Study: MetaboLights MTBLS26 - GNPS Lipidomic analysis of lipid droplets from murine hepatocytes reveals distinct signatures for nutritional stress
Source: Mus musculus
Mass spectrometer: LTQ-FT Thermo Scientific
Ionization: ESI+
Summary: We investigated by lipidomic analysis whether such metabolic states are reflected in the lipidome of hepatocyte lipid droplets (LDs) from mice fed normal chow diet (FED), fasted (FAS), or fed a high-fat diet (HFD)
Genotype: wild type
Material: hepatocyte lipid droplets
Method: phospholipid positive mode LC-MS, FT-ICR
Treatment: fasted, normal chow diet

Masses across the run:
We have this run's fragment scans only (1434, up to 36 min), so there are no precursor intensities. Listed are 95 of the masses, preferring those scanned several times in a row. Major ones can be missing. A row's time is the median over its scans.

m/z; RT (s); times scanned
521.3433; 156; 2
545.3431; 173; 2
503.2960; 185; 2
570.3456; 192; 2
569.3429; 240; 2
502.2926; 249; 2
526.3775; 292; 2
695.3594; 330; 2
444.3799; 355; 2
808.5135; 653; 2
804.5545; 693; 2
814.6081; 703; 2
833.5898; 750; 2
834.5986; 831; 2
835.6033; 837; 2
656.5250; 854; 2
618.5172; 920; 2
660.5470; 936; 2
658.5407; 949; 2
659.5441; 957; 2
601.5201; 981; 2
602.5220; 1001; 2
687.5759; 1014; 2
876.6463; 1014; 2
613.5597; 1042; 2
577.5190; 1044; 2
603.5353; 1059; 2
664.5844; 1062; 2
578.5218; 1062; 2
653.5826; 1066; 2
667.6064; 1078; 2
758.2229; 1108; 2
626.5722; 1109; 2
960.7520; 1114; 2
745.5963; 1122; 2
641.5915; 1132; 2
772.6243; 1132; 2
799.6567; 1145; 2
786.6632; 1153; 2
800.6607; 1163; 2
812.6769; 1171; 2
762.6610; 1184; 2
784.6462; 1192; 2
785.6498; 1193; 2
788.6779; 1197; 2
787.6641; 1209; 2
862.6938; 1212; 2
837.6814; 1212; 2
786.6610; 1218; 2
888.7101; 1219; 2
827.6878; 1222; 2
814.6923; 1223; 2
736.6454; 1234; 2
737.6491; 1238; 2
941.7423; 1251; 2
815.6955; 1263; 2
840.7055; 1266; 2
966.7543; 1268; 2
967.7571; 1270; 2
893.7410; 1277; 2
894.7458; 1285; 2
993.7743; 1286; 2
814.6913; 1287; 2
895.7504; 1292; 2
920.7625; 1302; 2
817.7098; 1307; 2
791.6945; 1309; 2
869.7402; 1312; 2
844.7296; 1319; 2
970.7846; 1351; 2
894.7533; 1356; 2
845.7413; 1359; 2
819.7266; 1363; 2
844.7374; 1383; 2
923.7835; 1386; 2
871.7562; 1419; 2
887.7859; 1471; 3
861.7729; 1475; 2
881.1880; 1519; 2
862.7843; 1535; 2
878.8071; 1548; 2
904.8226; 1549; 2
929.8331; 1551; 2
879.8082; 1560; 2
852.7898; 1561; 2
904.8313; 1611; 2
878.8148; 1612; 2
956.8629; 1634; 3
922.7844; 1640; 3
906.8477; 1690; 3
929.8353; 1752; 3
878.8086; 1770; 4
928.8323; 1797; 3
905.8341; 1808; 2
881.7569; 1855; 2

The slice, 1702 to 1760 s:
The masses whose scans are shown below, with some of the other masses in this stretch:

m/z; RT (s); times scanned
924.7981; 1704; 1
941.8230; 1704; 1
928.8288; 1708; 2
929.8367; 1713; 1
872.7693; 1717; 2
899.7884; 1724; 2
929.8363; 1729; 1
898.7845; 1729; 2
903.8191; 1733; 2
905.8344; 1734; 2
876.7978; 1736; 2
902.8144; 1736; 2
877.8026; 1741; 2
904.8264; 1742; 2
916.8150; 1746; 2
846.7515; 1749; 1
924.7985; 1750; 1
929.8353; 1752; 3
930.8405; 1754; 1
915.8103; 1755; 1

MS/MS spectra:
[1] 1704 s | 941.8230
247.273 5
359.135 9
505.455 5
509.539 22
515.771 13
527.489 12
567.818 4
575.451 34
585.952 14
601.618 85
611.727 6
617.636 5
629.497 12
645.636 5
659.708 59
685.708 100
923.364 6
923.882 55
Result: Best ion formula, uncertain: C59H109N2O6+. This ion alone may not settle the call. (p = 0.65).
Annotated peaks:
- m/z 509.539 C33H69N2O+
- m/z 617.636 C41H81N2O+
- m/z 645.636 C47H81+
- m/z 659.708 C46H91O+

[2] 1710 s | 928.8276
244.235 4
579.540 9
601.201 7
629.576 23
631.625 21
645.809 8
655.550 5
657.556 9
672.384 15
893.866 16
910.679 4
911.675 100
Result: Best ion formula, uncertain: C59H110NO6+. A better scan would help confirm this. Some main peaks are unassigned, so the spectrum may be mixed.

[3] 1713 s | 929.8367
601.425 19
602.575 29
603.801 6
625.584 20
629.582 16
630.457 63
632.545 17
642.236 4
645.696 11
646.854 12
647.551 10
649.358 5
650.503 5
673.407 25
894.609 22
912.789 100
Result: Best ion formula, uncertain: C59H110NO6+. The selected precursor is its M+1 isotope peak.

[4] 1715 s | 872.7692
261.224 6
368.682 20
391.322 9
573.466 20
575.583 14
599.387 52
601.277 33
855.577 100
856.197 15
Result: Best ion formula, uncertain: C55H102NO6+. Some main peaks are unassigned, so the spectrum may be mixed.

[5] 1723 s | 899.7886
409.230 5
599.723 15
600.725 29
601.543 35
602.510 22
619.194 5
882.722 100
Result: Best ion formula, uncertain: C57H104NO6+. The selected precursor is its M+1 isotope peak.

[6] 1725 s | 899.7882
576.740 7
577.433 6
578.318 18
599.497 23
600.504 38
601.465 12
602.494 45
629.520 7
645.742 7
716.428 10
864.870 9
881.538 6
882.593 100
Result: Best ion formula, uncertain: C57H104NO6+. The selected precursor is its M+1 isotope peak.

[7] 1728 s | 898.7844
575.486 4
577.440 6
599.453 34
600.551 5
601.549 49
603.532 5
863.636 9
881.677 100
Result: Best ion formula, uncertain: C57H104NO6+. Some main peaks are unassigned, so the spectrum may be mixed.

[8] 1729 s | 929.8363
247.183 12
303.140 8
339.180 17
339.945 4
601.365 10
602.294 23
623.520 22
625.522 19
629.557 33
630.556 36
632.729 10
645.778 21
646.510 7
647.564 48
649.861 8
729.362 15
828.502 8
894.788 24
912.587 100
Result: Best ion formula, uncertain: C59H110NO6+. The selected precursor is its M+1 isotope peak. (p = 0.57)

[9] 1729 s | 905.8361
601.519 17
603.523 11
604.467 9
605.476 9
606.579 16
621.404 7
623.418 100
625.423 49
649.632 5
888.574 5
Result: Best ion formula, uncertain: C57H110NO6+. The selected precursor is its M+1 isotope peak.

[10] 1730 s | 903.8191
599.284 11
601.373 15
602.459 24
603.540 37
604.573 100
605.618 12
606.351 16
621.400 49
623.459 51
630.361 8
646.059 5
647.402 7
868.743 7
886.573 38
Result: Best ion formula, uncertain: C57H108NO6+. The selected precursor is its M+1 isotope peak.

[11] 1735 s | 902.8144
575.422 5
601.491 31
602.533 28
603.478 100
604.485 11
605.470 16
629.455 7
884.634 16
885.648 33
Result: Best ion formula, uncertain: C57H108NO6+. Some main peaks are unassigned, so the spectrum may be mixed.

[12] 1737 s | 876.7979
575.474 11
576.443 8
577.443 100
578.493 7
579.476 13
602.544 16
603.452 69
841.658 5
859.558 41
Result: Best ion formula, uncertain: C55H106NO6+. Some main peaks are unassigned, so the spectrum may be mixed.

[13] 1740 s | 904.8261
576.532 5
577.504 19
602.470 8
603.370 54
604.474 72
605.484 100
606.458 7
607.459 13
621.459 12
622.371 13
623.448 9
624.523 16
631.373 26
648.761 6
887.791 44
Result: Best ion formula, uncertain: C57H110NO6+. A better scan would help confirm this. Some main peaks are unassigned, so the spectrum may be mixed.

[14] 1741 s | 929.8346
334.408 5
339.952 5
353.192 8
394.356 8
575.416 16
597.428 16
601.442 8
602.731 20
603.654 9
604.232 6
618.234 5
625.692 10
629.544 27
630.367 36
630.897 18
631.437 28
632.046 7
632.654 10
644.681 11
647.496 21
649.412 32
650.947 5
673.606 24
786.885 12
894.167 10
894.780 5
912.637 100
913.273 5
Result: Best ion formula, uncertain: C59H110NO6+. The selected precursor is its M+1 isotope peak.

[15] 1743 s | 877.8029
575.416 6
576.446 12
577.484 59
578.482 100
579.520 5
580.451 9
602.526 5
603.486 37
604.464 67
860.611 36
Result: Best ion formula, uncertain: C55H106NO6+. The selected precursor is its M+1 isotope peak. (p = 0.65)

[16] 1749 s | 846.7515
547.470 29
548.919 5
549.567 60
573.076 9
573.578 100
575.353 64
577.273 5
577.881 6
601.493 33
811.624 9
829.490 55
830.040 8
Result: Best ion formula, uncertain: C53H100NO6+.

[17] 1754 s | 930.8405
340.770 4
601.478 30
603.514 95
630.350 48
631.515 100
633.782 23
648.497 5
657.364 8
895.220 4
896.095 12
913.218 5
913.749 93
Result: Best ion formula, uncertain: C59H110NO6+. The selected precursor is its M+2 isotope peak.

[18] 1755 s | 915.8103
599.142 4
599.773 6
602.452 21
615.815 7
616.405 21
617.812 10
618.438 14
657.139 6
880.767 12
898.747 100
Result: Best ion formula, uncertain: C57H107N2O6+. This ion alone may not settle the call. Some main peaks are unassigned, so the spectrum may be mixed.

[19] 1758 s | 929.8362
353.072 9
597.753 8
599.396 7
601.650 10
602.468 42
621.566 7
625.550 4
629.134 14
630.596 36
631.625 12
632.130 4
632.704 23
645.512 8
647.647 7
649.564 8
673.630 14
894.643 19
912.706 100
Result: Best ion formula, uncertain: C59H110NO6+. The selected precursor is its M+1 isotope peak.

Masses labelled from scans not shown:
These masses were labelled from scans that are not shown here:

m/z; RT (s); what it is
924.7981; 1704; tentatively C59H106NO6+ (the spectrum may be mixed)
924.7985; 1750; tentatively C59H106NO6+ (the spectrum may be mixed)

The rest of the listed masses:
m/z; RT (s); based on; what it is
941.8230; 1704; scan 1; tentatively C59H109N2O6+
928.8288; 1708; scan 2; tentatively C59H110NO6+ (the spectrum may be mixed)
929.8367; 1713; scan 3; perhaps an isotope peak of C59H110NO6+
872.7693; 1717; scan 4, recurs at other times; tentatively C55H102NO6+ (the spectrum may be mixed) (perhaps background, or a peak's tail)
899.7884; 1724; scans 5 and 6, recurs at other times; perhaps an isotope peak of C57H104NO6+ (perhaps background, or a peak's tail)
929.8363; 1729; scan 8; perhaps an isotope peak of C59H110NO6+
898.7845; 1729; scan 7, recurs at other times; tentatively C57H104NO6+ (the spectrum may be mixed) (perhaps background, or a peak's tail)
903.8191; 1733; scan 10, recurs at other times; perhaps an isotope peak of C57H108NO6+ (perhaps background, or a peak's tail)
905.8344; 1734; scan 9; perhaps an isotope peak of C57H110NO6+
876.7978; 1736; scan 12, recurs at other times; tentatively C55H106NO6+ (the spectrum may be mixed) (perhaps background, or a peak's tail)
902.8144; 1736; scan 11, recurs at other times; tentatively C57H108NO6+ (the spectrum may be mixed) (perhaps background, or a peak's tail)
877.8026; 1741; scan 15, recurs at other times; perhaps an isotope peak of C55H106NO6+ (perhaps background, or a peak's tail)
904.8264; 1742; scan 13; tentatively C57H110NO6+ (the spectrum may be mixed)
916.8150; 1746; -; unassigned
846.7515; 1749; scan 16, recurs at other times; tentatively C53H100NO6+ (perhaps background, or a peak's tail)
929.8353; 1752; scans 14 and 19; perhaps an isotope peak of C59H110NO6+
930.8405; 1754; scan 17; perhaps an isotope peak of C59H110NO6+
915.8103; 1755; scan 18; tentatively C57H107N2O6+ (the spectrum may be mixed)